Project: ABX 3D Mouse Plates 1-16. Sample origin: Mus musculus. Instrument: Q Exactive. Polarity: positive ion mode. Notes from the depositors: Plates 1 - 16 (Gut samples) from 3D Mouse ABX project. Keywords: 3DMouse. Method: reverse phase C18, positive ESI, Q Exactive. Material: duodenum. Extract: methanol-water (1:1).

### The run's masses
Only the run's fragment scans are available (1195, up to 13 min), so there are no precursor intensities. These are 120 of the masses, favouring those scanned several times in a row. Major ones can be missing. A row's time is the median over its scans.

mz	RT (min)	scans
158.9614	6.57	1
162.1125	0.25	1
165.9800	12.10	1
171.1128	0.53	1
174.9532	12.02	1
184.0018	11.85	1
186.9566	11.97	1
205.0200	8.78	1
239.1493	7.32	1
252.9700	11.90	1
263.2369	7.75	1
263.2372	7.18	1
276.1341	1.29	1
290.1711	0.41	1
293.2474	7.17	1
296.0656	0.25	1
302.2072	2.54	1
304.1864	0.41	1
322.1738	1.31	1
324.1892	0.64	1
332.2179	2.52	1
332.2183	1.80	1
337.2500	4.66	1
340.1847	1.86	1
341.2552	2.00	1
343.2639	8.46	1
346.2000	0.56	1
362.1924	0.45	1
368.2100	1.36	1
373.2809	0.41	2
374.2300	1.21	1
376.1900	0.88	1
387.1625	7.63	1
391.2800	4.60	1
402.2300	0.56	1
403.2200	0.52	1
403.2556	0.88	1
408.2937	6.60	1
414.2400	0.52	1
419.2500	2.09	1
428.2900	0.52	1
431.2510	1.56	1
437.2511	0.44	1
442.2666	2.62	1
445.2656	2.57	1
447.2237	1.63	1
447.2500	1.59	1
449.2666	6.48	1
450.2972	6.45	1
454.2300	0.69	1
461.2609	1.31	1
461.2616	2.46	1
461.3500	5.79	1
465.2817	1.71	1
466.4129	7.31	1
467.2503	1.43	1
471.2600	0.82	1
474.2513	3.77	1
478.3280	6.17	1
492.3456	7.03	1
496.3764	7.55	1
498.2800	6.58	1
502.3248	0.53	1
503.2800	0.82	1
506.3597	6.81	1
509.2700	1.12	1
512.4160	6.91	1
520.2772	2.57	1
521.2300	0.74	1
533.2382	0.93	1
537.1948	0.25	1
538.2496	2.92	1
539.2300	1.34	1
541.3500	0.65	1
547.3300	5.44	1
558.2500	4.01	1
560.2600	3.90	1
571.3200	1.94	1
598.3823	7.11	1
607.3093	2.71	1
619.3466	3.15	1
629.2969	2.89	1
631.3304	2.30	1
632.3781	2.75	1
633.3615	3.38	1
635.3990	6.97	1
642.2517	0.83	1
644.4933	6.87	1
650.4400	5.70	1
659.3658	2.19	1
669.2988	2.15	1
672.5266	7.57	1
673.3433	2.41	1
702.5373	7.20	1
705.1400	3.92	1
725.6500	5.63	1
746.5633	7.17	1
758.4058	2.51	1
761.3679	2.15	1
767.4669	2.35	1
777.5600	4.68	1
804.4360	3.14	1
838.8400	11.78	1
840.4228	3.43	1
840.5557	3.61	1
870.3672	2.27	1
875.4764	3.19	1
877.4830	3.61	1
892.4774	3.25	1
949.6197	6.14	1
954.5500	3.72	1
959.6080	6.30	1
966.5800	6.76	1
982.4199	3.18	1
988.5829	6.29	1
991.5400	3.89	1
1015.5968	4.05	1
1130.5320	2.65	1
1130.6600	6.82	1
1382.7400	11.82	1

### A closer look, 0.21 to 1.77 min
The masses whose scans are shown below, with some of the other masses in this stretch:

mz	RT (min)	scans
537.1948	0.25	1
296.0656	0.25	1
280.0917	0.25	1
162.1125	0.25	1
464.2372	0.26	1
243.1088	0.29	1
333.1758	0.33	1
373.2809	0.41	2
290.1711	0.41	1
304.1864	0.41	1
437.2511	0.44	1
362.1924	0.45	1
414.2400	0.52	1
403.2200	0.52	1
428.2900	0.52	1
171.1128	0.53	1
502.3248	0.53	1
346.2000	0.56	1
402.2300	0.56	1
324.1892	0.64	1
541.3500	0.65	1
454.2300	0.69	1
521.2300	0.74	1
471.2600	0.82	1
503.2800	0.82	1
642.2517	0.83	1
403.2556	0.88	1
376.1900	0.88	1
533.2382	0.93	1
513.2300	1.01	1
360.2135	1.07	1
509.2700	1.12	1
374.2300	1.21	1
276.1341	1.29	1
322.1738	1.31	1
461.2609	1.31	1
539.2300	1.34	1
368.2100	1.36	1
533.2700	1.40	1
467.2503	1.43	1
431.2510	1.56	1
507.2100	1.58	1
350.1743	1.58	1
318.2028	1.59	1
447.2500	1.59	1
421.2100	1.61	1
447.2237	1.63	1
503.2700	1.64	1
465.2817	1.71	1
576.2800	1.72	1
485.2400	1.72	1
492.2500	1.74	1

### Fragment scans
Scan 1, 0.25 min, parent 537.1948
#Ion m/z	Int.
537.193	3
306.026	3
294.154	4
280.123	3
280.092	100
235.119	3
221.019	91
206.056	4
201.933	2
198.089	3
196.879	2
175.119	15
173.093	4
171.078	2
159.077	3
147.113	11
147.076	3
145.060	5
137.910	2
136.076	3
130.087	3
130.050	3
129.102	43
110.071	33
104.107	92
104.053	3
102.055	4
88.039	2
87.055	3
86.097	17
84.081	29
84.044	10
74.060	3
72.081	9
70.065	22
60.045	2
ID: Ion formula C16H40N2NaO12P2+; adduct and structure open. Class: Glycerophospholipids.
Annotated peaks:
70.065 = C4H8N+
72.081 = C4H10N+
84.044 = C4H6NO+
84.081 = C5H10N+
86.097 = C5H12N+
102.055 = C4H8NO2+
104.107 = C5H14NO+
145.060 = C5H9N2O3+
147.113 = C6H15N2O2+
280.092 = C8H20NNaO6P+
537.193 = C16H40N2NaO12P2+ (precursor)

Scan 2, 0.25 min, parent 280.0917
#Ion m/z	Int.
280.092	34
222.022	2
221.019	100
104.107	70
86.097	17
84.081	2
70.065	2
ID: Glycero-3-phosphocholine, C[N+](C)(C)CCOP(=O)([O-])OCC(O)CO; C8H20NO6P, [M+Na]+. No standard was run. Class: Glycerophospholipids.
Annotated peaks:
86.097 = C5H12N+
104.107 = C5H14NO+ choline
221.019 = C5H11NaO6P+ (*CCOP(=O)([O-])OCC(O)CO)
280.092 = C8H20NNaO6P+ (precursor)
Ranked candidates for C8H20NO6P [M+Na]+:
Glycero-3-phosphocholine, C[N+](C)(C)CCOP(=O)([O-])OCC(O)CO 0.98
none of these 0.02

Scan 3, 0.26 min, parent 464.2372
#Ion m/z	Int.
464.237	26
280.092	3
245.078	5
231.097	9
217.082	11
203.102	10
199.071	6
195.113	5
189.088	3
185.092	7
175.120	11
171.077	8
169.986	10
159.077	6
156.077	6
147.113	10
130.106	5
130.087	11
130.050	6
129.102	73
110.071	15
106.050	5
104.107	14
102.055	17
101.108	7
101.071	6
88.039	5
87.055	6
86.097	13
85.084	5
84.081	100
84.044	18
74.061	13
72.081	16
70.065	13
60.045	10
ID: Low-mass fragments fit 171.077 C7H11N2O3+, 156.077 C6H10N3O2+, 147.113 C6H15N2O2+, 130.087 C6H12NO2+, 130.050 C5H8NO3+, 110.071 C5H8N3+, 106.050 C3H8NO3+, 104.107 C5H14NO+, 102.055 C4H8NO2+, 101.108 C5H13N2+, 101.071 C4H9N2O+, 87.055 C3H7N2O+, 86.097 C5H12N+, 84.081 C5H10N+, 84.044 C4H6NO+, 74.061 C3H8NO+, 72.081 C4H10N+, 70.065 C4H8N+, 60.045 C2H6NO+. Commonly read as 110.071 (histidine immonium), 84.081 (lysine or pipecolate immonium), 84.044 (glutamate or glutamine fragment), though other structures fit.

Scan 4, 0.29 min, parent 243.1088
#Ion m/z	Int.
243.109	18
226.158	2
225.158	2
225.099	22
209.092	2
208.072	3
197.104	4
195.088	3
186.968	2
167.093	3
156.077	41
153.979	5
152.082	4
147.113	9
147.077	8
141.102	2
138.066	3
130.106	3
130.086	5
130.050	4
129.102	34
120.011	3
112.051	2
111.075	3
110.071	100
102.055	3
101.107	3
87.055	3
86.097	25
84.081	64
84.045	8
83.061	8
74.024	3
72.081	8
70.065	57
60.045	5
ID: Ion formula C9H15N4O4+; adduct and structure open. Class: Carboxylic acids and derivatives.
Annotated peaks:
60.045 = C2H6NO+
70.065 = C4H8N+
72.081 = C4H10N+
83.061 = C4H7N2+
84.045 = C4H6NO+
84.081 = C5H10N+
86.097 = C5H12N+
110.071 = C5H8N3+
130.050 = C5H8NO3+
130.086 = C6H12NO2+
147.077 = C5H11N2O3+ (loss of C4H4N2O)
147.113 = C6H15N2O2+ (loss of C3N2O2)
156.077 = C6H10N3O2+ (loss of C3H5NO2)
197.104 = C8H13N4O2+ (loss of CH2O2)
225.099 = C9H13N4O3+ (loss of H2O)
243.109 = C9H15N4O4+ (precursor)

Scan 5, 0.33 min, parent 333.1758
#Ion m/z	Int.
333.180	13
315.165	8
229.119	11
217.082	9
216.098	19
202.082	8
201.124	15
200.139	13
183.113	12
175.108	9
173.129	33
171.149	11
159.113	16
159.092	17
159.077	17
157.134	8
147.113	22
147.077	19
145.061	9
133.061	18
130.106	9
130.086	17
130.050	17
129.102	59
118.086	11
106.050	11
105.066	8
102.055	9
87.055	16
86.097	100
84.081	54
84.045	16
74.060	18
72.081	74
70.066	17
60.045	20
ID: C13H25N4O6+; most likely C13H24N4O6 as [M+H]+. No structure assigned. Class: Polypeptides.
Annotated peaks:
60.045 = C2H6NO+
70.066 = C4H8N+
72.081 = C4H10N+
74.060 = C3H8NO+
84.045 = C4H6NO+
84.081 = C5H10N+
86.097 = C5H12N+
87.055 = C3H7N2O+
102.055 = C4H8NO2+
105.066 = C3H9N2O2+
106.050 = C3H8NO3+
118.086 = C5H12NO2+
130.050 = C5H8NO3+
130.086 = C6H12NO2+
133.061 = C4H9N2O3+
145.061 = C5H9N2O3+
147.077 = C5H11N2O3+
147.113 = C6H15N2O2+
157.134 = C8H17N2O+
159.077 = C6H11N2O3+
159.092 = C10H11N2+
159.113 = C7H15N2O2+
171.149 = C9H19N2O+
173.129 = C8H17N2O2+
175.108 = C7H15N2O3+
183.113 = C9H15N2O2+
200.139 = C9H18N3O2+
201.124 = C9H17N2O3+
202.082 = C7H12N3O4+
216.098 = C8H14N3O4+
217.082 = C8H13N2O5+
229.119 = C10H17N2O4+
333.180 = C13H25N4O6+ (precursor)

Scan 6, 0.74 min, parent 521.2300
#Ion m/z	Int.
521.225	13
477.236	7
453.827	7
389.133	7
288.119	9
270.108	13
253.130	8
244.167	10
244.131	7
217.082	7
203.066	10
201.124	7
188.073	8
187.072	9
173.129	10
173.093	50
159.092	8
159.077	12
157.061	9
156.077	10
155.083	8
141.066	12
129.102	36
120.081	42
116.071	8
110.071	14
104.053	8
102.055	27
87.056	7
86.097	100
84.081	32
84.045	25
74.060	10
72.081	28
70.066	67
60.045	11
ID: Low-mass fragments fit 159.092 C10H11N2+, 157.061 C6H9N2O3+, 156.077 C6H10N3O2+, 141.066 C6H9N2O2+, 120.081 C8H10N+, 116.071 C5H10NO2+, 110.071 C5H8N3+, 102.055 C4H8NO2+, 87.056 C3H7N2O+, 86.097 C5H12N+, 84.081 C5H10N+, 84.045 C4H6NO+, 74.060 C3H8NO+, 72.081 C4H10N+, 70.066 C4H8N+, 60.045 C2H6NO+. Commonly read as 120.081 (phenylalanine immonium), 86.097 (leucine or isoleucine immonium), 84.081 (lysine or pipecolate immonium), though other structures fit.

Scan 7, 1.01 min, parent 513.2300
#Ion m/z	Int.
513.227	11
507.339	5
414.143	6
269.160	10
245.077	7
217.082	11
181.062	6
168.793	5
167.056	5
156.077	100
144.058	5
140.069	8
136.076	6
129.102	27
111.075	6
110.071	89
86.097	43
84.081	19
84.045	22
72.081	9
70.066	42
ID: C21H33N6O9+; most likely C21H32N6O9 as [M+H]+. No structure assigned. Class: Polypeptides.
Annotated peaks:
70.066 = C4H8N+
72.081 = C4H10N+
84.045 = C4H6NO+
84.081 = C5H10N+
86.097 = C5H12N+
110.071 = C5H8N3+
136.076 = C8H10NO+
156.077 = C6H10N3O2+
181.062 = C8H9N2O3+
217.082 = C8H13N2O5+
245.077 = C9H13N2O6+
269.160 = C11H25O7+
414.143 = C19H20N5O6+
513.227 = C21H33N6O9+ (precursor)
Ranked candidates for C21H32N6O9 [M+H]+:
CC(C)CC(NC(=O)C(CCC(=O)O)NC(=O)C(N)CC(=O)O)C(=O)NC(Cc1cnc[nH]1)C(=O)O (in silico) 0.07
CCC(C)C(NC(=O)C(CCC(=O)O)NC(=O)C(N)CC(=O)O)C(=O)NC(Cc1cnc[nH]1)C(=O)O (in silico) 0.05
none of these 0.88

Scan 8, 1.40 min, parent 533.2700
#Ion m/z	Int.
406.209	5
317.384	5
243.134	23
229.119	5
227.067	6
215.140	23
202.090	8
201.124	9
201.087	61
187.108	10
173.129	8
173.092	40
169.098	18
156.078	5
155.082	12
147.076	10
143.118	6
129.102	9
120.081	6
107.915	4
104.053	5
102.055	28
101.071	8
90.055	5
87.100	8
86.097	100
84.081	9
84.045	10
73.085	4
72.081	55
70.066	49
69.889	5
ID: Low-mass fragments fit 173.129 C8H17N2O2+, 173.092 C7H13N2O3+, 155.082 C7H11N2O2+, 147.076 C5H11N2O3+, 143.118 C7H15N2O+, 120.081 C8H10N+, 102.055 C4H8NO2+, 101.071 C4H9N2O+, 86.097 C5H12N+, 84.081 C5H10N+, 84.045 C4H6NO+, 72.081 C4H10N+, 70.066 C4H8N+. Commonly read as 86.097 (leucine or isoleucine immonium), 70.066 (proline immonium), though other structures fit. Candidate ion formulas, none certain: C24H41N2O11+, score 0.48.

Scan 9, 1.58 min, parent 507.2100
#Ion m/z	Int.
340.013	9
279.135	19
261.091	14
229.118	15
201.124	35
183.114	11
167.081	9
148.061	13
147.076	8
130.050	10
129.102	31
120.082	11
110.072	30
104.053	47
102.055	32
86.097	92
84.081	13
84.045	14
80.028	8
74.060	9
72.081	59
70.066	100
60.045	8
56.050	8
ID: C20H35N4O9S+; most likely C20H34N4O9S as [M+H]+. No structure assigned. A better scan would help confirm this.
Annotated peaks:
56.050 = C3H6N+
60.045 = C2H6NO+
70.066 = C4H8N+
72.081 = C4H10N+
74.060 = C3H8NO+
84.045 = C4H6NO+
84.081 = C5H10N+
86.097 = C5H12N+
102.055 = C4H8NO2+
104.053 = C4H10NS+
110.072 = C5H8N3+
120.082 = C8H10N+
130.050 = C5H8NO3+
148.061 = C5H10NO4+
167.081 = C8H11N2O2+
183.114 = C9H15N2O2+
201.124 = C9H17N2O3+
229.118 = C10H17N2O4+
279.135 = C14H19N2O4+
Ranked candidates for C20H34N4O9S [M+H]+:
CSCCC(NC(=O)C(CCC(=O)O)NC(=O)C(NC(=O)C(N)CCC(=O)O)C(C)C)C(=O)O (in silico) 0.12
none of these 0.88

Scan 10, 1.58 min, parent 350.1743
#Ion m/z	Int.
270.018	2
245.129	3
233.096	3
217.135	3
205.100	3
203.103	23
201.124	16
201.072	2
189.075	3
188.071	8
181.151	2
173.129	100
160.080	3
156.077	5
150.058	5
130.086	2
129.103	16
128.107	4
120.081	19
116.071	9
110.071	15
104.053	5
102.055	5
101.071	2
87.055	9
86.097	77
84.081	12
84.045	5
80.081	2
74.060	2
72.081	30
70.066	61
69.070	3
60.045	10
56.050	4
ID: C14H28N3O5S+; most likely C14H27N3O5S as [M+H]+. No structure assigned. Class: Carboxylic acids and derivatives.
Annotated peaks:
56.050 = C3H6N+
60.045 = C2H6NO+
70.066 = C4H8N+
72.081 = C4H10N+
84.045 = C4H6NO+
84.081 = C5H10N+
86.097 = C5H12N+
87.055 = C3H7N2O+
102.055 = C4H8NO2+
104.053 = C4H10NS+
110.071 = C5H8N3+
116.071 = C5H10NO2+
120.081 = C8H10N+
128.107 = C7H14NO+
150.058 = C5H12NO2S+
156.077 = C6H10N3O2+
173.129 = C8H17N2O2+
188.071 = C11H10NO2+
201.124 = C9H17N2O3+
203.103 = C8H15N2O4+

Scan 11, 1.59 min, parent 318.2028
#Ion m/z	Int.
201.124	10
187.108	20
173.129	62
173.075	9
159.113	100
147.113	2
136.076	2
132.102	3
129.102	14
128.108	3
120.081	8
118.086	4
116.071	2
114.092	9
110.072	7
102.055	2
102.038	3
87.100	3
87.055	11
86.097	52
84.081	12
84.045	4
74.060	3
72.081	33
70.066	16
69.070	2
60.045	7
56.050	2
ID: C14H28N3O5+; most likely C14H27N3O5 as [M+H]+. No structure assigned. Class: Carboxylic acids and derivatives.
Annotated peaks:
60.045 = C2H6NO+
70.066 = C4H8N+
72.081 = C4H10N+
84.045 = C4H6NO+
84.081 = C5H10N+
86.097 = C5H12N+
87.055 = C3H7N2O+
110.072 = C5H8N3+
114.092 = C6H12NO+
120.081 = C8H10N+
159.113 = C7H15N2O2+
173.129 = C8H17N2O2+
187.108 = C8H15N2O3+
201.124 = C9H17N2O3+
Ranked candidates for C14H27N3O5 [M+H]+:
Ser-Val-Ile, CCC(C)C(NC(=O)C(NC(=O)C(N)CO)C(C)C)C(=O)O 0.20
Ser-Val-Leu, CC(C)CC(NC(=O)C(NC(=O)C(N)CO)C(C)C)C(=O)O 0.15
Ser-Leu-Val, CC(C)CC(NC(=O)C(N)CO)C(=O)NC(C(=O)O)C(C)C 0.07
none of these 0.58

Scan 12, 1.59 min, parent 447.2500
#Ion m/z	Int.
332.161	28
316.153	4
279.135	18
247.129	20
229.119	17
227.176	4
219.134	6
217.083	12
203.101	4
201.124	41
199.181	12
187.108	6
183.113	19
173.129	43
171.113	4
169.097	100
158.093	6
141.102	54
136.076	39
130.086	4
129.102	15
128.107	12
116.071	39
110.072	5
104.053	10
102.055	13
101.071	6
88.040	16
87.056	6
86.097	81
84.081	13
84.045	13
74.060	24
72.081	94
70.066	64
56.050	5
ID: Low-mass fragments fit 173.129 C8H17N2O2+, 169.097 C8H13N2O2+, 141.102 C7H13N2O+, 136.076 C8H10NO+, 116.071 C5H10NO2+, 110.072 C5H8N3+, 102.055 C4H8NO2+, 101.071 C4H9N2O+, 88.040 C3H6NO2+, 87.056 C3H7N2O+, 86.097 C5H12N+, 84.081 C5H10N+, 84.045 C4H6NO+, 74.060 C3H8NO+, 72.081 C4H10N+, 70.066 C4H8N+, 56.050 C3H6N+. Commonly read as 136.076 (tyrosine immonium), 86.097 (leucine or isoleucine immonium), 70.066 (proline immonium), though other structures fit. Candidate ion formulas, none certain: C24H35N2O6+, score 0.23.

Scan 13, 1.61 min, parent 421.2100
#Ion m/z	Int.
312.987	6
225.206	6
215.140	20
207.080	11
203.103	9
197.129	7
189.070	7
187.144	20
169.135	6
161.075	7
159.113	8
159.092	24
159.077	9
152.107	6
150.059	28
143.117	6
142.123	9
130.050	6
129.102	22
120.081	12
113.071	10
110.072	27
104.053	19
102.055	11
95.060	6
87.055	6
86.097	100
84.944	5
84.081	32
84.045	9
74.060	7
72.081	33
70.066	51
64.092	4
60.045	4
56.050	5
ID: C17H33N4O6S+; most likely C17H32N4O6S as [M+H]+. No structure assigned.
Annotated peaks:
56.050 = C3H6N+
60.045 = C2H6NO+
70.066 = C4H8N+
72.081 = C4H10N+
74.060 = C3H8NO+
84.045 = C4H6NO+
84.081 = C5H10N+
86.097 = C5H12N+
87.055 = C3H7N2O+
95.060 = C5H7N2+
102.055 = C4H8NO2+
104.053 = C4H10NS+
110.072 = C5H8N3+
113.071 = C5H9N2O+
120.081 = C8H10N+
130.050 = C5H8NO3+
142.123 = C8H16NO+
143.117 = C7H15N2O+
150.059 = C5H12NO2S+
152.107 = C9H14NO+
159.077 = C6H11N2O3+
159.092 = C10H11N2+
159.113 = C7H15N2O2+
161.075 = C6H13N2OS+
187.144 = C9H19N2O2+
197.129 = C10H17N2O2+
203.103 = C8H15N2O4+
215.140 = C10H19N2O3+

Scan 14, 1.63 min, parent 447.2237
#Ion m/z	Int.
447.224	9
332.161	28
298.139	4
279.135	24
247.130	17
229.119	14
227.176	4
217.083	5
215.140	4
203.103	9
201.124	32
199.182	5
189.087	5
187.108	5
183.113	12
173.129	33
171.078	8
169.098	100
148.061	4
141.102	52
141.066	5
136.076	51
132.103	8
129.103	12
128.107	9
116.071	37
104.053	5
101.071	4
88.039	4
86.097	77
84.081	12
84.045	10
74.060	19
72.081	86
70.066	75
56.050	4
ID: C22H31N4O6+; most likely C22H30N4O6 as [M+H]+. No structure assigned.
Annotated peaks:
56.050 = C3H6N+
70.066 = C4H8N+
72.081 = C4H10N+
74.060 = C3H8NO+
84.045 = C4H6NO+
84.081 = C5H10N+
86.097 = C5H12N+
101.071 = C4H9N2O+
116.071 = C5H10NO2+
128.107 = C7H14NO+
132.103 = C6H14NO2+
136.076 = C8H10NO+
141.066 = C6H9N2O2+
141.102 = C7H13N2O+
169.098 = C8H13N2O2+
173.129 = C8H17N2O2+
183.113 = C9H15N2O2+
187.108 = C8H15N2O3+
189.087 = C7H13N2O4+
201.124 = C9H17N2O3+
203.103 = C8H15N2O4+
217.083 = C8H13N2O5+
229.119 = C10H17N2O4+
247.130 = C10H19N2O5+
279.135 = C14H19N2O4+
298.139 = C13H20N3O5+
332.161 = C17H22N3O4+
447.224 = C22H31N4O6+ (precursor)
Ranked candidates for C22H30N4O6 [M+H]+:
CC(NC(=O)C1CCCN1)C(=O)NC(Cc1ccc(O)cc1)C(=O)N1CCCC1C(=O)O (in silico) 0.08
CC(N)C(=O)N1CCCC1C(=O)NC(Cc1ccc(O)cc1)C(=O)N1CCCC1C(=O)O (in silico) 0.07
none of these 0.85

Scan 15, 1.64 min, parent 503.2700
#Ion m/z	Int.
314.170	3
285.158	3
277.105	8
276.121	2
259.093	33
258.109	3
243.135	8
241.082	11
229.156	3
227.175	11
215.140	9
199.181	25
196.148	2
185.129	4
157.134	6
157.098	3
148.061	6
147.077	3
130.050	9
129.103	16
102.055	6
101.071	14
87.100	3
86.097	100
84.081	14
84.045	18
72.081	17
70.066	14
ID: Best ion formula, uncertain: C22H39N4O9+.
Annotated peaks:
70.066 = C4H8N+
72.081 = C4H10N+
84.045 = C4H6NO+
84.081 = C5H10N+
86.097 = C5H12N+
101.071 = C4H9N2O+
102.055 = C4H8NO2+
130.050 = C5H8NO3+
148.061 = C5H10NO4+
157.134 = C8H17N2O+
199.181 = C11H23N2O+
227.175 = C12H23N2O2+
241.082 = C10H13N2O5+
243.135 = C11H19N2O4+
259.093 = C10H15N2O6+
277.105 = C10H17N2O7+
Ranked candidates for C22H38N4O9 [M+H]+:
CC(C)CC(N)C(=O)NC(CC(C)C)C(=O)NC(CCC(=O)O)C(=O)NC(CCC(=O)O)C(=O)O (in silico) 0.14
none of these 0.86

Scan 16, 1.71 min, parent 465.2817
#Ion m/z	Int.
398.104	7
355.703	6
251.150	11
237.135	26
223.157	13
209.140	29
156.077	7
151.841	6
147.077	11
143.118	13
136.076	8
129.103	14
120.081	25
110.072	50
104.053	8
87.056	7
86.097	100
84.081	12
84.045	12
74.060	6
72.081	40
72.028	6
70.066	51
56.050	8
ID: C22H37N6O5+; most likely C22H36N6O5 as [M+H]+. No structure assigned. Class: Polypeptides. A better scan would help confirm this.
Annotated peaks:
56.050 = C3H6N+
70.066 = C4H8N+
72.081 = C4H10N+
74.060 = C3H8NO+
84.045 = C4H6NO+
84.081 = C5H10N+
86.097 = C5H12N+
87.056 = C3H7N2O+
110.072 = C5H8N3+
120.081 = C8H10N+
136.076 = C8H10NO+
143.118 = C7H15N2O+
147.077 = C5H11N2O3+
156.077 = C6H10N3O2+
237.135 = C11H17N4O2+
251.150 = C12H19N4O2+
Ranked candidates for C22H36N6O5 [M+H]+:
CCC(C)C(NC(=O)C(NC(=O)C1CCCN1C(=O)C(N)Cc1cnc[nH]1)C(C)C)C(=O)O (in silico) 0.06
CC(C)CC(NC(=O)C(NC(=O)C1CCCN1C(=O)C(N)Cc1cnc[nH]1)C(C)C)C(=O)O (in silico) 0.05
none of these 0.89

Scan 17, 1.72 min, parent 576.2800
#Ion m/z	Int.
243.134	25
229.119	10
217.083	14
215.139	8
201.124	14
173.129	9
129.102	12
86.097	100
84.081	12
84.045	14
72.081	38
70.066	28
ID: Low-mass fragments fit 86.097 C5H12N+, 84.081 C5H10N+, 84.045 C4H6NO+, 72.081 C4H10N+, 70.066 C4H8N+. Commonly read as 86.097 (leucine or isoleucine immonium), 70.066 (proline immonium), though other structures fit.

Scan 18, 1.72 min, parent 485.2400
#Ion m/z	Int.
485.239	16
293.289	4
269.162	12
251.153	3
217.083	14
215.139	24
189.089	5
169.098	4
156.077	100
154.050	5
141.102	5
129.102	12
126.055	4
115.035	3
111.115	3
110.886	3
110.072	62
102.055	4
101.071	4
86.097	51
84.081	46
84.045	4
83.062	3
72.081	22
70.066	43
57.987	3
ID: Low-mass fragments fit 110.072 C5H8N3+, 86.097 C5H12N+, 84.081 C5H10N+, 72.081 C4H10N+, 70.066 C4H8N+. Commonly read as 110.072 (histidine immonium), 86.097 (leucine or isoleucine immonium), 84.081 (lysine or pipecolate immonium), though other structures fit. Candidate ion formulas, none certain: C25H33N4O6+, score 0.13.

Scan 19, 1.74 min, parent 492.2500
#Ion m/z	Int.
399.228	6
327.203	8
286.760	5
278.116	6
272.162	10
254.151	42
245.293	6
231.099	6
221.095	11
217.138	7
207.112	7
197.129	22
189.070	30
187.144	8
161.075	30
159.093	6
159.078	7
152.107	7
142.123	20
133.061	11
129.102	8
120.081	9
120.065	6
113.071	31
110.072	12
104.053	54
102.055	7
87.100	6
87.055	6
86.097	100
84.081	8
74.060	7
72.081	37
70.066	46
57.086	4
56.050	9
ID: Best ion formula, uncertain: C20H38N5O7S+.
Annotated peaks:
56.050 = C3H6N+
70.066 = C4H8N+
72.081 = C4H10N+
74.060 = C3H8NO+
84.081 = C5H10N+
86.097 = C5H12N+
87.055 = C3H7N2O+
102.055 = C4H8NO2+
104.053 = C4H10NS+
110.072 = C5H8N3+
113.071 = C5H9N2O+
120.065 = C4H10NO3+
120.081 = C8H10N+
133.061 = C4H9N2O3+
142.123 = C8H16NO+
152.107 = C9H14NO+
159.093 = C10H11N2+
161.075 = C6H13N2OS+
187.144 = C9H19N2O2+
197.129 = C10H17N2O2+
217.138 = C10H21N2OS+
254.151 = C12H20N3O3+
327.203 = C15H27N4O4+
399.228 = C15H35N4O6S+ (loss of C5H3NO)

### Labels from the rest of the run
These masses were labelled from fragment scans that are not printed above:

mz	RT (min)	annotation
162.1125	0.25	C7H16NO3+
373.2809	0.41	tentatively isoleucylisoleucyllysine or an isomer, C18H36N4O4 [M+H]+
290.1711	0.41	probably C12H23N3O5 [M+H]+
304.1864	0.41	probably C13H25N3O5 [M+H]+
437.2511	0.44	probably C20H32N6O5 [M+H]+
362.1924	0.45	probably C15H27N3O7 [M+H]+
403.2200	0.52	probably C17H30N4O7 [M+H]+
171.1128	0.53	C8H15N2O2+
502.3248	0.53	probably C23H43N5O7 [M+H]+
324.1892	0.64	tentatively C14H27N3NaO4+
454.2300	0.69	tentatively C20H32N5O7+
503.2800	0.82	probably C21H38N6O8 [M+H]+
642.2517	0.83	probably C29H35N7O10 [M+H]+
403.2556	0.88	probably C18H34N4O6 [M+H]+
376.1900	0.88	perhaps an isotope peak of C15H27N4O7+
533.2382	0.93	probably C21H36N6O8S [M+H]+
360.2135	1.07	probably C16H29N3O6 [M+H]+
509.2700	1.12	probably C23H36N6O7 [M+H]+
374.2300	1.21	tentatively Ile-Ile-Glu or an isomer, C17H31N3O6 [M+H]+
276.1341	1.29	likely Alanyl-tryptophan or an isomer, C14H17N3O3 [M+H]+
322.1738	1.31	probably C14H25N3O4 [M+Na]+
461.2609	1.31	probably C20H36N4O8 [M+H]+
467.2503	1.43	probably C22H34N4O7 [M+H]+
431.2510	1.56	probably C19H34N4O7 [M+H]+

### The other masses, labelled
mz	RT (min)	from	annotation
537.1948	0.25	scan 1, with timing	probably [2M+Na]+ of the molecule that gives 280.0917 (Glycero-3-phosphocholine)
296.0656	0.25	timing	probably [M+K]+ of the molecule that gives 280.0917 (Glycero-3-phosphocholine)
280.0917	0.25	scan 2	Glycero-3-phosphocholine, C8H20NO6P [M+Na]+
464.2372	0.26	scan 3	not assigned
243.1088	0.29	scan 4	C9H15N4O4+
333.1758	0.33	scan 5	probably C13H24N4O6 [M+H]+
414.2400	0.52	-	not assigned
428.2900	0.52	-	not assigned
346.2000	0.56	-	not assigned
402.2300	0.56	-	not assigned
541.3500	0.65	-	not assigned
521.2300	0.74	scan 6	not assigned
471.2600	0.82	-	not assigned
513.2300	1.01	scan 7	probably C21H32N6O9 [M+H]+
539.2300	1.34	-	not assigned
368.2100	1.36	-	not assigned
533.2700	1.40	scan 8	not assigned
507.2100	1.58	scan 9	probably C20H34N4O9S [M+H]+
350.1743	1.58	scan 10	probably C14H27N3O5S [M+H]+
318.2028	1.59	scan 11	probably C14H27N3O5 [M+H]+
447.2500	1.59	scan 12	not assigned
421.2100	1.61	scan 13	probably C17H32N4O6S [M+H]+
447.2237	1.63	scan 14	probably C22H30N4O6 [M+H]+
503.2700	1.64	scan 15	tentatively C22H39N4O9+
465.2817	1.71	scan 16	probably C22H36N6O5 [M+H]+
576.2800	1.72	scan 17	not assigned
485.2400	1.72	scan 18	not assigned
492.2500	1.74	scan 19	tentatively C20H38N5O7S+

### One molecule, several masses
- At 0.25 min, 3 masses probably come from one molecule, Glycero-3-phosphocholine (C8H20NO6P): 280.0917 [M+Na]+, 296.0656 [M+K]+ and 537.1948 [2M+Na]+.